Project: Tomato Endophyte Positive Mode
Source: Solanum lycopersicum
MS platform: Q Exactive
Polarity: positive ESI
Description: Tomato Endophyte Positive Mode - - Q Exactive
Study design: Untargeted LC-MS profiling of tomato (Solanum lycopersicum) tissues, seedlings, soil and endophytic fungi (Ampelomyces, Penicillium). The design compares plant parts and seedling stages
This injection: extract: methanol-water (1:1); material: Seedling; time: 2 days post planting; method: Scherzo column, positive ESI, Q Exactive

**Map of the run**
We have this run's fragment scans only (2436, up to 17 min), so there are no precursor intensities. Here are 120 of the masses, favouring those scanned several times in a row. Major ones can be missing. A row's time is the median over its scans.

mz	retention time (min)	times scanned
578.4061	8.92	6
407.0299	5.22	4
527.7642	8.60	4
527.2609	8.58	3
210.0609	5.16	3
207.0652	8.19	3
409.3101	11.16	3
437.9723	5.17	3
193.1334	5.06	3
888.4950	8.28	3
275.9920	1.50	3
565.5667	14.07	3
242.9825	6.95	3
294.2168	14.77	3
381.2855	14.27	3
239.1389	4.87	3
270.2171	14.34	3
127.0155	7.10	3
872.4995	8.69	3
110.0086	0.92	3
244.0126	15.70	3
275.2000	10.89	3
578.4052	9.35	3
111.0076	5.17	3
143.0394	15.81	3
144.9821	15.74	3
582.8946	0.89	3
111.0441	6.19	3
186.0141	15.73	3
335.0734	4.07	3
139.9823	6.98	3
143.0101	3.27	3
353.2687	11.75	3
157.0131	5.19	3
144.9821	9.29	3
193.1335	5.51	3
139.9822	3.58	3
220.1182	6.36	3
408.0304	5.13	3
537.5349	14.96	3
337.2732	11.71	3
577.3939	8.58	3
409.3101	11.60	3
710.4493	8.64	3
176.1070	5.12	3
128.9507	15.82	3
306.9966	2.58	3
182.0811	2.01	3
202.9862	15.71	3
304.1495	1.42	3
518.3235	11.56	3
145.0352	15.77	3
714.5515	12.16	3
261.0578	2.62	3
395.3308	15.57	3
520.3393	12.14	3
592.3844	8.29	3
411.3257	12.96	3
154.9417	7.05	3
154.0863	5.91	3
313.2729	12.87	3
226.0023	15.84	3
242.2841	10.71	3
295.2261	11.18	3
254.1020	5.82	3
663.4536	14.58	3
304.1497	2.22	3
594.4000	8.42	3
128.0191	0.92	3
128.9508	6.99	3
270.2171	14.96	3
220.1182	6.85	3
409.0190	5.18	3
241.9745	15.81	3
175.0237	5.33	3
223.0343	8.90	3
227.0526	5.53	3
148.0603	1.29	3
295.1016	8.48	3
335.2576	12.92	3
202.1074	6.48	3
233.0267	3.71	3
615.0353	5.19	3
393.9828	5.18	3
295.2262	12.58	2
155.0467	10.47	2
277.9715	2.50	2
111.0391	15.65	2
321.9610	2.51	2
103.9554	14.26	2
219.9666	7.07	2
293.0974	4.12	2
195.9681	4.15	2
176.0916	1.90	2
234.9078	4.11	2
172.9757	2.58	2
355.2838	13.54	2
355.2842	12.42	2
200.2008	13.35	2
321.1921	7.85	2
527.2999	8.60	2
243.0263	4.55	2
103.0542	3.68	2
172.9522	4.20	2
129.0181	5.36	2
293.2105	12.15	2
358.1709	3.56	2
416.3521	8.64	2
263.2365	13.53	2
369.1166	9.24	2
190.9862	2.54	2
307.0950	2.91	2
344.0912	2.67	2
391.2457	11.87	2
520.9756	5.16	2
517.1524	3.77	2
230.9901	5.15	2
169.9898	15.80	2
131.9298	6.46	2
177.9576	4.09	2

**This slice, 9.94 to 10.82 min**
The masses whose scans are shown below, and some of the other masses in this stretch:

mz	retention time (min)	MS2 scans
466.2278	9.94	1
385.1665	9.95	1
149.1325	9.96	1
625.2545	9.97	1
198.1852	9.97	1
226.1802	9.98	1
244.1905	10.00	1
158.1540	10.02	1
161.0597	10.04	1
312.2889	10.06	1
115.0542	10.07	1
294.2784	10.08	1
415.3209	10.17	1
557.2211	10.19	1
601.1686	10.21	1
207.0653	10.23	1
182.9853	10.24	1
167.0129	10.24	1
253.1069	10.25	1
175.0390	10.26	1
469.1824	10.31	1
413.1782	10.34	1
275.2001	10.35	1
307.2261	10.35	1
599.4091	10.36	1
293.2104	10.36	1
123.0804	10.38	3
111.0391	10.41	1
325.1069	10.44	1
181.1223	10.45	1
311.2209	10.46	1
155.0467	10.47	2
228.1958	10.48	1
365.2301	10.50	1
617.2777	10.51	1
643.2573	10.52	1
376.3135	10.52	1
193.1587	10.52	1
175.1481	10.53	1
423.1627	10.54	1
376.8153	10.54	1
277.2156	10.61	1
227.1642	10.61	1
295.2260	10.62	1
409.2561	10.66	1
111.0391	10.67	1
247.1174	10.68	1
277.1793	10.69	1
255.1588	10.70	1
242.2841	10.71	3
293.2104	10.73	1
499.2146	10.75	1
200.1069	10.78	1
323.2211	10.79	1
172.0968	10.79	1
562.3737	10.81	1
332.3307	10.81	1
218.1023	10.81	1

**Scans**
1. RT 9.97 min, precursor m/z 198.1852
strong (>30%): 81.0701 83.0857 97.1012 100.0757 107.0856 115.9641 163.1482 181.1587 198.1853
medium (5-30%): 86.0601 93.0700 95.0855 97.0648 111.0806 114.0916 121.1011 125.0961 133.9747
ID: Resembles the [M+H-H2O]+ spectrum of 3-hydroxylauric acid (CCCCCCCCCC(O)CC(=O)O, m/z 199.1693); the precursor differs by +HN -O. Ion formula C12H24NO+. Most simply O replaced by NH (such as acid to amide), position undetermined. The formula is firmer than the structure.
Annotated peaks: 81.0701 = C6H9+ loss of C6H15NO; 83.0857 = C6H11+ loss of C6H13NO; 86.0601 = C4H8NO+ loss of C8H16; 93.0700 = C7H9+; 95.0855 = C7H11+ loss of C5H13NO; 97.0648 = C6H9O+ loss of C6H15N; 97.1012 = C7H13+ loss of C5H11NO; 100.0757 = C5H10NO+ loss of C7H14; 107.0856 = C8H11+; 111.0806 = C7H11O+ loss of C5H13N; 114.0916 = C6H12NO+ loss of C6H12; 121.1011 = C9H13+; 125.0961 = C8H13O+ loss of C4H11N; 163.1482 = C12H19+ loss of H2O + NH3; 181.1587 = C12H21O+ loss of NH3; 198.1853 = C12H24NO+ (precursor)

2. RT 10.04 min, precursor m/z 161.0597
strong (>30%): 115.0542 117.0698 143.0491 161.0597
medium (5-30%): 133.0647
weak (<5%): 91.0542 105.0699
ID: Likely formula C10H8O2 ([M+H]+, ion C10H9O2+).
Annotated peaks: 115.0542 = C9H7+ loss of CH2O2; 117.0698 = C9H9+ loss of CO2; 133.0647 = C9H9O+ loss of CO; 143.0491 = C10H7O+ loss of H2O; 161.0597 = C10H9O2+ (precursor)

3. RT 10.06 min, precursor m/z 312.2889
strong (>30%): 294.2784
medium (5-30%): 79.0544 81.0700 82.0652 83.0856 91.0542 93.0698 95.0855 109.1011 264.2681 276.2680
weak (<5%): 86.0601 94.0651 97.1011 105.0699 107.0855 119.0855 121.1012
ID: Tentatively the lipid SPB 19:2;O2 (C19H37NO2, [M+H]+).
Annotated peaks: 79.0544 = C6H7+; 81.0700 = C6H9+; 82.0652 = C5H8N+; 83.0856 = C6H11+; 91.0542 = C7H7+; 93.0698 = C7H9+; 95.0855 = C7H11+; 107.0855 = C8H11+; 109.1011 = C8H13+; 264.2681 = C18H34N+ loss of CH4O2; 276.2680 = C19H34N+ loss of 2 H2O; 294.2784 = C19H36NO+ loss of H2O

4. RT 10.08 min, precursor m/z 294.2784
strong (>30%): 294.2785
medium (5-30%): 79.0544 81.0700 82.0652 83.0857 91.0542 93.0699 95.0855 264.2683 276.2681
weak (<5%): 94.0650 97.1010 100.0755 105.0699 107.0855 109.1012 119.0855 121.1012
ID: Appears at about the same time as scan 3, and the two masses fit one molecule, C19H37NO2, as [M+H]+ there and [M+H-H2O]+ here. So this ion is probably C19H36NO+.
Annotated peaks: 79.0544 = C6H7+; 81.0700 = C6H9+; 82.0652 = C5H8N+; 83.0857 = C6H11+; 91.0542 = C7H7+; 93.0699 = C7H9+; 94.0650 = C6H8N+; 95.0855 = C7H11+ loss of C12H25NO; 97.1010 = C7H13+ loss of C12H23NO; 100.0755 = C5H10NO+ loss of C14H26; 105.0699 = C8H9+; 107.0855 = C8H11+ loss of C11H25NO; 109.1012 = C8H13+ loss of C11H23NO; 119.0855 = C9H11+; 121.1012 = C9H13+ loss of C10H23NO; 264.2683 = C18H34N+ loss of CH2O; 276.2681 = C19H34N+ loss of H2O; 294.2785 = C19H36NO+ (precursor)

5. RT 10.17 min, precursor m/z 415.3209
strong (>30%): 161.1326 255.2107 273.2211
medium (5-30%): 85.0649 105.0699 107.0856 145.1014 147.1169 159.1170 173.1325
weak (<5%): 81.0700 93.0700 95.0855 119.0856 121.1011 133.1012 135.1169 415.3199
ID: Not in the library, but it fragments like Tigogenin (CC1CCC2(OC1)OC1CC3C4CCC5CC(O)CCC5(C)C4CCC3(C)C1C2C) offset by -2.0157 = -H2. Ion C27H43O3+, neutral C27H42O3. Suggests two fewer hydrogens (one more ring or double bond). The link is tentative.
Annotated peaks: 81.0700 = C6H9+; 93.0700 = C7H9+; 95.0855 = C7H11+; 105.0699 = C8H9+; 107.0856 = C8H11+; 119.0856 = C9H11+; 121.1011 = C9H13+; 133.1012 = C10H13+; 135.1169 = C10H15+; 145.1014 = C11H13+; 147.1169 = C11H15+; 159.1170 = C12H15+; 161.1326 = C12H17+; 173.1325 = C13H17+; 255.2107 = C19H27+ loss of C8H16O3; 273.2211 = C19H29O+ loss of C8H14O2; 415.3199 = C27H43O3+ (precursor)

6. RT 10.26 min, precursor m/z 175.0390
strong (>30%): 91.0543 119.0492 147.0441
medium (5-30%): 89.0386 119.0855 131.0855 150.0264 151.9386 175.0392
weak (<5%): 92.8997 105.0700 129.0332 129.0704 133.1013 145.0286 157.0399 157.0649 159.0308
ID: Ion formula C10H7O3+; adduct and structure open. Possibly formed in the source.
Annotated peaks: 89.0386 = C7H5+ loss of C3H2O3; 91.0543 = C7H7+ loss of C3O3; 119.0492 = C8H7O+ loss of C2O2; 147.0441 = C9H7O2+ loss of CO; 175.0392 = C10H7O3+ (precursor)

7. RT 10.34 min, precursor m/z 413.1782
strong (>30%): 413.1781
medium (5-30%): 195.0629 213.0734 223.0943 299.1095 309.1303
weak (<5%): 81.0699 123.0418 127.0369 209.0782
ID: Likely formula C18H30O9 ([M+Na]+, ion C18H30NaO9+). Likely class: Carboxylic acids and derivatives.
Annotated peaks: 123.0418 = C5H8NaO2+; 127.0369 = C4H8NaO3+; 195.0629 = C8H12NaO4+; 213.0734 = C8H14NaO5+; 223.0943 = C10H16NaO4+ loss of C8H14O5; 299.1095 = C12H20NaO7+ loss of C6H10O2; 309.1303 = C14H22NaO6+ loss of C4H8O3; 413.1781 = C18H30NaO9+ (precursor)
Possible structures for C18H30O9 [M+Na]+ (probability): CCOC(=O)CC(C)OC(=O)CC(C)OC(=O)CC(C)OC(=O)CC(C)O (in silico) 0.16; not listed 0.84

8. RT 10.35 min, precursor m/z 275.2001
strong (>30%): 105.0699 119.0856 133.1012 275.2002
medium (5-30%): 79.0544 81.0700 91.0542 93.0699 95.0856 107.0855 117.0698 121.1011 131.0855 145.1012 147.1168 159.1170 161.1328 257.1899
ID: Ion formula C18H27O2+; adduct and structure open. Likely class: Fatty Acyls.
Annotated peaks: 79.0544 = C6H7+ loss of C12H20O2; 81.0700 = C6H9+ loss of C12H18O2; 91.0542 = C7H7+ loss of C11H20O2; 93.0699 = C7H9+ loss of C11H18O2; 95.0856 = C7H11+ loss of C11H16O2; 105.0699 = C8H9+ loss of C10H18O2; 107.0855 = C8H11+ loss of C10H16O2; 117.0698 = C9H9+ loss of C9H18O2; 119.0856 = C9H11+ loss of C9H16O2; 121.1011 = C9H13+ loss of C9H14O2; 131.0855 = C10H11+ loss of C8H16O2; 133.1012 = C10H13+ loss of C8H14O2; 145.1012 = C11H13+ loss of C7H14O2; 147.1168 = C11H15+ loss of C7H12O2; 159.1170 = C12H15+ loss of C6H12O2; 161.1328 = C12H17+ loss of C6H10O2; 257.1899 = C18H25O+ loss of H2O; 275.2002 = C18H27O2+ (precursor)

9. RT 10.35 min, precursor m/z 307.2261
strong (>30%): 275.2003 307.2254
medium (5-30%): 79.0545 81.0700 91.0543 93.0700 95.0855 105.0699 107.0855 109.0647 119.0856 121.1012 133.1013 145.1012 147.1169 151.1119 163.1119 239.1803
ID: Ion formula C19H31O3+; adduct and structure open.
Annotated peaks: 79.0545 = C6H7+; 81.0700 = C6H9+; 91.0543 = C7H7+; 93.0700 = C7H9+; 95.0855 = C7H11+; 105.0699 = C8H9+; 107.0855 = C8H11+; 109.0647 = C7H9O+ loss of C12H22O2; 119.0856 = C9H11+ loss of C10H20O3; 121.1012 = C9H13+ loss of C10H18O3; 133.1013 = C10H13+ loss of C9H18O3; 145.1012 = C11H13+ loss of C8H18O3; 147.1169 = C11H15+ loss of C8H16O3; 151.1119 = C10H15O+ loss of C9H16O2; 163.1119 = C11H15O+ loss of C8H16O2; 239.1803 = C18H23+; 275.2003 = C18H27O2+ loss of CH4O; 307.2254 = C19H31O3+ (precursor)

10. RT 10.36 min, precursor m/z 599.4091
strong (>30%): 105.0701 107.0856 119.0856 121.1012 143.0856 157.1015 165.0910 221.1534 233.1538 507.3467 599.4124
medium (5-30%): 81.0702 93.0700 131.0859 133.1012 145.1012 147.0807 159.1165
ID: Ion formula C40H55O4+; adduct and structure open.
Annotated peaks: 81.0702 = C6H9+; 93.0700 = C7H9+; 105.0701 = C8H9+; 107.0856 = C8H11+; 119.0856 = C9H11+; 121.1012 = C9H13+; 131.0859 = C10H11+; 133.1012 = C10H13+; 143.0856 = C11H11+; 145.1012 = C11H13+; 147.0807 = C10H11O+; 157.1015 = C12H13+; 159.1165 = C12H15+; 165.0910 = C10H13O2+; 221.1534 = C14H21O2+; 233.1538 = C15H21O2+; 507.3467 = C33H47O4+ loss of C7H8; 599.4124 = C40H55O4+ (precursor)

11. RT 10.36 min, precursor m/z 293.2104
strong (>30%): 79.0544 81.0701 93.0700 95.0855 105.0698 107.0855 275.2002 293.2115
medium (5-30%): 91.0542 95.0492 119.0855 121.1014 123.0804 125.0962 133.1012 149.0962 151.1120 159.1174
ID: Ion formula C18H29O3+; adduct and structure open. Likely class: Fatty Acyls.
Annotated peaks: 79.0544 = C6H7+; 81.0701 = C6H9+; 91.0542 = C7H7+; 93.0700 = C7H9+; 95.0492 = C6H7O+ loss of C12H22O2; 95.0855 = C7H11+ loss of C11H18O3; 105.0698 = C8H9+ loss of C10H20O3; 107.0855 = C8H11+ loss of C10H18O3; 119.0855 = C9H11+ loss of C9H18O3; 121.1014 = C9H13+ loss of C9H16O3; 123.0804 = C8H11O+ loss of C10H18O2; 125.0962 = C8H13O+ loss of C10H16O2; 133.1012 = C10H13+ loss of C8H16O3; 149.0962 = C10H13O+ loss of C8H16O2; 151.1120 = C10H15O+ loss of C8H14O2; 159.1174 = C12H15+ loss of C6H14O3; 275.2002 = C18H27O2+ loss of H2O; 293.2115 = C18H29O3+ (precursor)

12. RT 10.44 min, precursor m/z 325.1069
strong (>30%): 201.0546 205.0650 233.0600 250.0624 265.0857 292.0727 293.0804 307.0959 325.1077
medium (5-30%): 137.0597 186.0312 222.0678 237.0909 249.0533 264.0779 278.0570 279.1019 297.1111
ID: Ion formula C19H17O5+; adduct and structure open.
Annotated peaks: 137.0597 = C8H9O2+ loss of C11H8O3; 186.0312 = C11H6O3+•; 201.0546 = C12H9O3+ loss of C7H8O2; 205.0650 = C15H9O+ loss of C4H8O4; 222.0678 = C15H10O2+•; 233.0600 = C16H9O2+ loss of C3H8O3; 237.0909 = C16H13O2+ loss of C3H4O3; 249.0533 = C16H9O3+ loss of C3H8O2; 250.0624 = C16H10O3+•; 264.0779 = C17H12O3+•; 265.0857 = C17H13O3+ loss of C2H4O2; 278.0570 = C17H10O4+•; 279.1019 = C18H15O3+ loss of CH2O2; 292.0727 = C18H12O4+•; 293.0804 = C18H13O4+ loss of CH4O; 297.1111 = C18H17O4+ loss of CO; 307.0959 = C19H15O4+ loss of H2O; 325.1077 = C19H17O5+ (precursor)

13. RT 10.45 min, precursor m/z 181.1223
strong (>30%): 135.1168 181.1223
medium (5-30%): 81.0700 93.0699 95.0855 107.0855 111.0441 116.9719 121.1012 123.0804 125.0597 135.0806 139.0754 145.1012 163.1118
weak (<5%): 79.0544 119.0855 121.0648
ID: Likely formula C11H16O2 ([M+H]+, ion C11H17O2+).
Annotated peaks: 79.0544 = C6H7+ loss of C5H10O2; 81.0700 = C6H9+ loss of C5H8O2; 93.0699 = C7H9+ loss of C4H8O2; 95.0855 = C7H11+ loss of C4H6O2; 107.0855 = C8H11+ loss of C3H6O2; 111.0441 = C6H7O2+ loss of C5H10; 119.0855 = C9H11+ loss of C2H6O2; 121.0648 = C8H9O+ loss of C3H8O; 121.1012 = C9H13+ loss of C2H4O2; 123.0804 = C8H11O+ loss of C3H6O; 125.0597 = C7H9O2+ loss of C4H8; 135.0806 = C9H11O+ loss of C2H6O; 135.1168 = C10H15+ loss of CH2O2; 139.0754 = C8H11O2+ loss of C3H6; 145.1012 = C11H13+ loss of 2 H2O; 163.1118 = C11H15O+ loss of H2O; 181.1223 = C11H17O2+ (precursor)

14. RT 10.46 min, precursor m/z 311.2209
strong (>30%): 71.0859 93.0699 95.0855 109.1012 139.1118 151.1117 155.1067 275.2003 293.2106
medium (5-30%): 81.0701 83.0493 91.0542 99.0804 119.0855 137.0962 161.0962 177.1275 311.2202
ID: Level 3: related to FA 18:3;O, with +O (+15.9949 Da). Ion C18H31O4+, neutral C18H30O4. The formula is firmer than the structure.
Annotated peaks: 71.0859 = C5H11+; 81.0701 = C6H9+; 83.0493 = C5H7O+; 91.0542 = C7H7+; 93.0699 = C7H9+; 95.0855 = C7H11+; 99.0804 = C6H11O+; 109.1012 = C8H13+; 119.0855 = C9H11+ loss of C9H20O4; 137.0962 = C9H13O+ loss of C9H18O3; 139.1118 = C9H15O+ loss of C9H16O3; 151.1117 = C10H15O+ loss of C8H16O3; 161.0962 = C11H13O+; 177.1275 = C12H17O+ loss of C6H14O3; 293.2106 = C18H29O3+ loss of H2O; 311.2202 = C18H31O4+ (precursor)

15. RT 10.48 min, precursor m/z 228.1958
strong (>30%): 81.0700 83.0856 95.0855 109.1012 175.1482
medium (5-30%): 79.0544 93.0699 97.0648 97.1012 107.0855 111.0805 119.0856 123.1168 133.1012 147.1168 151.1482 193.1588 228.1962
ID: Ion formula C13H26NO2+; adduct and structure open.
Annotated peaks: 79.0544 = C6H7+; 81.0700 = C6H9+ loss of C7H17NO2; 83.0856 = C6H11+ loss of C7H15NO2; 93.0699 = C7H9+; 95.0855 = C7H11+ loss of C6H15NO2; 97.0648 = C6H9O+ loss of C7H17NO; 97.1012 = C7H13+ loss of C6H13NO2; 107.0855 = C8H11+; 109.1012 = C8H13+ loss of C5H13NO2; 111.0805 = C7H11O+ loss of C6H15NO; 119.0856 = C9H11+; 123.1168 = C9H15+ loss of C4H11NO2; 133.1012 = C10H13+; 147.1168 = C11H15+; 151.1482 = C11H19+ loss of C2H7NO2; 175.1482 = C13H19+ loss of 2 H2O + NH3; 193.1588 = C13H21O+ loss of H2O + NH3; 228.1962 = C13H26NO2+ (precursor)

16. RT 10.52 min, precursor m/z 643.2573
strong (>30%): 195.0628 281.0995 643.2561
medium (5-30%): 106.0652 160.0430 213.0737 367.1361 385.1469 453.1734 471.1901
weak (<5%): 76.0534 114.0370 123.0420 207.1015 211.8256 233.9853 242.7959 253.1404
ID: [M+Na]+ of C28H44O15, probably CC(O)CC(=O)OC(C)CC(=O)OC(C)CC(=O)OC(C)CC(=O)OC(C)CC(=O)OC(C)CC(=O)OC(C)CC(=O)O. Likely class: Carboxylic acids and derivatives.
Annotated peaks: 123.0420 = C5H8NaO2+; 195.0628 = C8H12NaO4+; 207.1015 = C12H15O3+; 213.0737 = C8H14NaO5+; 253.1404 = C12H22NaO4+; 281.0995 = C12H18NaO6+; 367.1361 = C16H24NaO8+; 385.1469 = C16H26NaO9+; 643.2561 = C28H44NaO15+ (precursor)
Possible structures for C28H44O15 [M+Na]+ (probability): CC(O)CC(=O)OC(C)CC(=O)OC(C)CC(=O)OC(C)CC(=O)OC(C)CC(=O)OC(C)CC(=O)OC(C)CC(=O)O 0.76; not listed 0.24

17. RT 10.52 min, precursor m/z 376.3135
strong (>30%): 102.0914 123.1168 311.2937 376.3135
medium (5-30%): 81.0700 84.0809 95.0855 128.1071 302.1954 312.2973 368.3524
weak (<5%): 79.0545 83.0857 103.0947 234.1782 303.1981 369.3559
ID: Small ions: 123.1168 C9H15+, 95.0855 C7H11+, 84.0809 C5H10N+, 81.0700 C6H9+. No formula scored well. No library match.

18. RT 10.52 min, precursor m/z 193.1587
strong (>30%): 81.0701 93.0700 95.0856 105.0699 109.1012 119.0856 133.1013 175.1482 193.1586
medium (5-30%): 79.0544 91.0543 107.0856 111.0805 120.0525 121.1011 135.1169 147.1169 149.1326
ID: Ion formula C13H21O+; adduct and structure open. Possibly formed in the source.
Annotated peaks: 79.0544 = C6H7+ loss of C7H14O; 81.0701 = C6H9+ loss of C7H12O; 91.0543 = C7H7+ loss of C6H14O; 93.0700 = C7H9+ loss of C6H12O; 95.0856 = C7H11+ loss of C6H10O; 105.0699 = C8H9+ loss of C5H12O; 107.0856 = C8H11+ loss of C5H10O; 109.1012 = C8H13+ loss of C5H8O; 111.0805 = C7H11O+ loss of C6H10; 119.0856 = C9H11+ loss of C4H10O; 121.1011 = C9H13+ loss of C4H8O; 133.1013 = C10H13+ loss of C3H8O; 135.1169 = C10H15+ loss of C3H6O; 147.1169 = C11H15+ loss of C2H6O; 149.1326 = C11H17+ loss of C2H4O; 175.1482 = C13H19+ loss of H2O; 193.1586 = C13H21O+ (precursor)

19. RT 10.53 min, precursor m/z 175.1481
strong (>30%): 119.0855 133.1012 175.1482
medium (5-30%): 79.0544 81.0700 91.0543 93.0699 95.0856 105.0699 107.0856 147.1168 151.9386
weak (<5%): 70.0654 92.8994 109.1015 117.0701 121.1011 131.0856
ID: Ion formula C13H19+; adduct and structure open. Possibly formed in the source.
Annotated peaks: 79.0544 = C6H7+ loss of C7H12; 81.0700 = C6H9+ loss of C7H10; 91.0543 = C7H7+ loss of C6H12; 93.0699 = C7H9+ loss of C6H10; 95.0856 = C7H11+ loss of C6H8; 105.0699 = C8H9+ loss of C5H10; 107.0856 = C8H11+ loss of C5H8; 109.1015 = C8H13+ loss of C5H6; 117.0701 = C9H9+ loss of C4H10; 119.0855 = C9H11+ loss of C4H8; 121.1011 = C9H13+ loss of C4H6; 131.0856 = C10H11+ loss of C3H8; 133.1012 = C10H13+ loss of C3H6; 147.1168 = C11H15+ loss of C2H4; 175.1482 = C13H19+ (precursor)

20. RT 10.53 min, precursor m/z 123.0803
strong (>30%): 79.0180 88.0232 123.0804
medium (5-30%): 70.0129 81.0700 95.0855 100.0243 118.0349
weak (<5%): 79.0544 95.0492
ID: Likely formula C8H10O ([M+H]+, ion C8H11O+).
Annotated peaks: 79.0180 = C5H3O+ loss of C3H8; 81.0700 = C6H9+ loss of C2H2O; 95.0855 = C7H11+ loss of CO; 123.0804 = C8H11O+ (precursor)

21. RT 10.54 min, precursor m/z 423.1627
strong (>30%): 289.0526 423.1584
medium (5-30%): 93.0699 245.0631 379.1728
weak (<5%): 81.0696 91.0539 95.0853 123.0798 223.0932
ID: Small ions: 93.0699 C7H9+. Ranked ion formulas (unconfirmed): C19H28NaO9+ 0.22. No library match.

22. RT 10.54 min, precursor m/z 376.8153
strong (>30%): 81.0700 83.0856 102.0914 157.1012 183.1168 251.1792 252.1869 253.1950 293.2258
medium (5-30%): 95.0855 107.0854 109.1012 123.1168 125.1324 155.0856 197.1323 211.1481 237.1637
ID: Small ions: 157.1012 C12H13+, 155.0856 C12H11+, 125.1324 C9H17+, 123.1168 C9H15+, 109.1012 C8H13+, 107.0854 C8H11+, 95.0855 C7H11+, 83.0856 C6H11+, 81.0700 C6H9+. No formula scored well. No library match.

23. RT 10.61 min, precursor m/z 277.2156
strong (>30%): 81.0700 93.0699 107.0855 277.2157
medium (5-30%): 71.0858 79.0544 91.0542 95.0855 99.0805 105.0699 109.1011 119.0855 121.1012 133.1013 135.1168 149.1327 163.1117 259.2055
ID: Ion formula C18H29O2+; adduct and structure open.
Annotated peaks: 71.0858 = C5H11+; 79.0544 = C6H7+ loss of C12H22O2; 81.0700 = C6H9+ loss of C12H20O2; 91.0542 = C7H7+ loss of C11H22O2; 93.0699 = C7H9+ loss of C11H20O2; 95.0855 = C7H11+ loss of C11H18O2; 99.0805 = C6H11O+ loss of C12H18O; 105.0699 = C8H9+ loss of C10H20O2; 107.0855 = C8H11+ loss of C10H18O2; 109.1011 = C8H13+ loss of C10H16O2; 119.0855 = C9H11+ loss of C9H18O2; 121.1012 = C9H13+ loss of C9H16O2; 133.1013 = C10H13+ loss of C8H16O2; 135.1168 = C10H15+ loss of C8H14O2; 149.1327 = C11H17+ loss of C7H12O2; 163.1117 = C11H15O+ loss of C7H14O; 259.2055 = C18H27O+ loss of H2O; 277.2157 = C18H29O2+ (precursor)

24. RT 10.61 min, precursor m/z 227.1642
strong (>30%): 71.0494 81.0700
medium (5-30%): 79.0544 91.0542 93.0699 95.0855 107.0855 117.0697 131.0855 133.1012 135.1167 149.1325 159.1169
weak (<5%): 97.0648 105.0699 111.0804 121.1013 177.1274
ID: Ion formula C13H23O3+; adduct and structure open.
Annotated peaks: 71.0494 = C4H7O+ loss of C9H16O2; 79.0544 = C6H7+ loss of C7H16O3; 81.0700 = C6H9+ loss of C7H14O3; 91.0542 = C7H7+; 93.0699 = C7H9+ loss of C6H14O3; 95.0855 = C7H11+ loss of C6H12O3; 97.0648 = C6H9O+ loss of C7H14O2; 107.0855 = C8H11+ loss of C5H12O3; 117.0697 = C9H9+; 131.0855 = C10H11+; 133.1012 = C10H13+; 135.1167 = C10H15+ loss of C3H8O3; 149.1325 = C11H17+ loss of C2H6O3; 159.1169 = C12H15+

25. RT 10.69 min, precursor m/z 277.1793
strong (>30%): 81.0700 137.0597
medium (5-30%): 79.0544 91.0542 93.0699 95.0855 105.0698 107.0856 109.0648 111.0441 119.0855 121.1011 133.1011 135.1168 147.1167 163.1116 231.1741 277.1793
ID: Ion formula C17H25O3+; adduct and structure open.
Annotated peaks: 79.0544 = C6H7+ loss of C11H18O3; 81.0700 = C6H9+ loss of C11H16O3; 91.0542 = C7H7+ loss of C10H18O3; 93.0699 = C7H9+ loss of C10H16O3; 95.0855 = C7H11+ loss of C10H14O3; 105.0698 = C8H9+ loss of C9H16O3; 107.0856 = C8H11+ loss of C9H14O3; 109.0648 = C7H9O+ loss of C10H16O2; 111.0441 = C6H7O2+ loss of C11H18O; 119.0855 = C9H11+ loss of C8H14O3; 121.1011 = C9H13+ loss of C8H12O3; 133.1011 = C10H13+ loss of C7H12O3; 135.1168 = C10H15+ loss of C7H10O3; 137.0597 = C8H9O2+ loss of C9H16O; 147.1167 = C11H15+ loss of C6H10O3; 163.1116 = C11H15O+ loss of C6H10O2; 231.1741 = C16H23O+ loss of CH2O2; 277.1793 = C17H25O3+ (precursor)

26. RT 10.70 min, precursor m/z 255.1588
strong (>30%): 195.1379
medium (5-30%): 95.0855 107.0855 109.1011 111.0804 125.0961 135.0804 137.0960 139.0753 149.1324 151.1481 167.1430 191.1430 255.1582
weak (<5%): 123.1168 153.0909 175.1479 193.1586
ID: Ion formula C14H23O4+; adduct and structure open.
Annotated peaks: 95.0855 = C7H11+ loss of C7H12O4; 107.0855 = C8H11+ loss of C6H12O4; 109.1011 = C8H13+ loss of C6H10O4; 111.0804 = C7H11O+ loss of C7H12O3; 125.0961 = C8H13O+ loss of C6H10O3; 135.0804 = C9H11O+ loss of C5H12O3; 137.0960 = C9H13O+ loss of C5H10O3; 139.0753 = C8H11O2+ loss of C6H12O2; 149.1324 = C11H17+ loss of C3H6O4; 151.1481 = C11H19+ loss of C3H4O4; 167.1430 = C11H19O+ loss of C3H4O3; 191.1430 = C13H19O+ loss of CH2O2 + H2O; 193.1586 = C13H21O+ loss of CH2O3; 195.1379 = C12H19O2+ loss of C2H4O2; 255.1582 = C14H23O4+ (precursor)

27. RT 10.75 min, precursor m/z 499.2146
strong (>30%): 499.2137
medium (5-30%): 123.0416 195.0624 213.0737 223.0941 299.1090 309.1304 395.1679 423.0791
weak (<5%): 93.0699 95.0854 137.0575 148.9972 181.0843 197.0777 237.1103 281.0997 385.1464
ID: Likely formula C22H36O11 ([M+Na]+, ion C22H36NaO11+).
Annotated peaks: 93.0699 = C7H9+; 95.0854 = C7H11+; 123.0416 = C5H8NaO2+; 137.0575 = C6H10NaO2+; 181.0843 = C8H14NaO3+; 195.0624 = C8H12NaO4+; 197.0777 = C8H14NaO4+; 213.0737 = C8H14NaO5+; 223.0941 = C10H16NaO4+; 237.1103 = C11H18NaO4+; 281.0997 = C12H18NaO6+; 299.1090 = C12H20NaO7+; 309.1304 = C14H22NaO6+ loss of C8H14O5; 385.1464 = C16H26NaO9+ loss of C6H10O2; 499.2137 = C22H36NaO11+ (precursor)
Possible structures for C22H36O11 [M+Na]+ (probability): CCOC(=O)CC(C)OC(=O)CC(C)OC(=O)CC(C)OC(=O)CC(C)OC(=O)CC(C)O (in silico) 0.20; not listed 0.80

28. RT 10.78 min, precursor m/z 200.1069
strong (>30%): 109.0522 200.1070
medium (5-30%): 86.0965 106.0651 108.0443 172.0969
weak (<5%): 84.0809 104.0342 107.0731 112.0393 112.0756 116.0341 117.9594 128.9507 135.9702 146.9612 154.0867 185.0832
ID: Likely formula C13H13NO ([M+H]+, ion C13H14NO+). Likely class: Benzene and substituted derivatives.
Annotated peaks: 106.0651 = C7H8N+ loss of C6H6O; 107.0731 = C7H9N+•; 108.0443 = C6H6NO+ loss of C7H8; 109.0522 = C6H7NO+•; 200.1070 = C13H14NO+ (precursor)

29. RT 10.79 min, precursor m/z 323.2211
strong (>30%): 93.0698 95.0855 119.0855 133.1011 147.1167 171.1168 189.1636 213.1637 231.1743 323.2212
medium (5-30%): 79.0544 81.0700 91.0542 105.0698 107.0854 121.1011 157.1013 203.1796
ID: Ion formula C19H31O4+; adduct and structure open.
Annotated peaks: 79.0544 = C6H7+; 81.0700 = C6H9+; 91.0542 = C7H7+; 93.0698 = C7H9+; 95.0855 = C7H11+; 105.0698 = C8H9+; 107.0854 = C8H11+; 119.0855 = C9H11+; 121.1011 = C9H13+; 133.1011 = C10H13+ loss of C9H18O4; 147.1167 = C11H15+ loss of C8H16O4; 157.1013 = C12H13+; 171.1168 = C13H15+; 189.1636 = C14H21+ loss of C5H10O4; 203.1796 = C15H23+ loss of C4H8O4; 213.1637 = C16H21+; 231.1743 = C16H23O+ loss of C3H8O3; 323.2212 = C19H31O4+ (precursor)

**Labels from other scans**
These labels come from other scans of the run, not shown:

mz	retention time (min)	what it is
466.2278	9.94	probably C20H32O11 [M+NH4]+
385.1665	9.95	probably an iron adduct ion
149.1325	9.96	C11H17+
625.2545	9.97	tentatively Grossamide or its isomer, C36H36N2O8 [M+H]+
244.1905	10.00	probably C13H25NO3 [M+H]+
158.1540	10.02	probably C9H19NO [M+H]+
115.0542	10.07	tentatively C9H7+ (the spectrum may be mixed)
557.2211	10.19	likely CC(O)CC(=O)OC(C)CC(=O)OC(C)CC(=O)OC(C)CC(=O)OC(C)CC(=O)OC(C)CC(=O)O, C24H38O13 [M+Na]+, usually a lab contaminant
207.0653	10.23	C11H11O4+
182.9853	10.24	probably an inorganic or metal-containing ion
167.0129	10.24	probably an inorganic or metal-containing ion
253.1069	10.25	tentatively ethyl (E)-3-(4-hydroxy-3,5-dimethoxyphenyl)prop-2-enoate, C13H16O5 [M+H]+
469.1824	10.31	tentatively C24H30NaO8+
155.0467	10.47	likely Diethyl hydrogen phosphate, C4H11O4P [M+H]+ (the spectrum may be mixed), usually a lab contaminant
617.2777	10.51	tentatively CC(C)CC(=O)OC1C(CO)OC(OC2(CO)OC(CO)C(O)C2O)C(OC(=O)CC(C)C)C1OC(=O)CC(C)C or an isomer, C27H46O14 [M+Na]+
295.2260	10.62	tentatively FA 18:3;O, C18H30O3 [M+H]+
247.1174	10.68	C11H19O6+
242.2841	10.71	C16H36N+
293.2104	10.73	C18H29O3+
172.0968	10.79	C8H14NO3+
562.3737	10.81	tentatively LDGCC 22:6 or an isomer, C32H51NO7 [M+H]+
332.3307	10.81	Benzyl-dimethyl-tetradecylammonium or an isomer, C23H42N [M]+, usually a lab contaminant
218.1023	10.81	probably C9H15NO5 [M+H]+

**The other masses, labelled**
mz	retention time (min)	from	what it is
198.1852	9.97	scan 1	C12H24NO+
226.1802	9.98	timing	probably [M+H-H2O]+ of the molecule that gives 244.1905 (C13H25NO3)
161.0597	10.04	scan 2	probably C10H8O2 [M+H]+
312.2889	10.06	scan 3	tentatively SPB 19:2;O2, C19H37NO2 [M+H]+
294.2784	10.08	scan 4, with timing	probably [M+H-H2O]+ of the molecule that gives 312.2889 (tentatively SPB 19:2;O2)
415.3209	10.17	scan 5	C27H43O3+
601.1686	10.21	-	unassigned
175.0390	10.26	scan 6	C10H7O3+
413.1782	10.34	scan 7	probably C18H30O9 [M+Na]+
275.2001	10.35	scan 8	C18H27O2+
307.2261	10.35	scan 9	C19H31O3+
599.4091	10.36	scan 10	C40H55O4+
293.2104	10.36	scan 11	C18H29O3+
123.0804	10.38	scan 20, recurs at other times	probably C8H10O [M+H]+ (perhaps background, or a peak's tail)
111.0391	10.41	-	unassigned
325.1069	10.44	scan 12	C19H17O5+
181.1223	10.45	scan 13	probably C11H16O2 [M+H]+
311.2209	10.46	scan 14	C18H31O4+
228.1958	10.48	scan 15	C13H26NO2+
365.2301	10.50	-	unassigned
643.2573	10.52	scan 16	likely CC(O)CC(=O)OC(C)CC(=O)OC(C)CC(=O)OC(C)CC(=O)OC(C)CC(=O)OC(C)CC(=O)OC(C)CC(=O)O, C28H44O15 [M+Na]+, usually a lab contaminant
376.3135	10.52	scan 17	unassigned
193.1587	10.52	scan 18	C13H21O+
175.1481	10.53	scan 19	C13H19+
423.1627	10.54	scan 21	unassigned
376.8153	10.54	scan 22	unassigned
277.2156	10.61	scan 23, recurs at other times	C18H29O2+ (perhaps background, or a peak's tail)
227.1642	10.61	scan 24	C13H23O3+
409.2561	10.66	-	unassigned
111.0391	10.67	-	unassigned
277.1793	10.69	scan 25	C17H25O3+
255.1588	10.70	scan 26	C14H23O4+
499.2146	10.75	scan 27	probably C22H36O11 [M+Na]+
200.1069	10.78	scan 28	probably C13H13NO [M+H]+
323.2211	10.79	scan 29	C19H31O4+

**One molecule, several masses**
- At 10.00 min, 2 masses probably come from one molecule, C13H25NO3: 244.1905 [M+H]+ and 226.1802 [M+H-H2O]+.
- At 10.06 min, 2 masses probably come from one molecule, tentatively SPB 19:2;O2 (C19H37NO2): 312.2889 [M+H]+ and 294.2784 [M+H-H2O]+.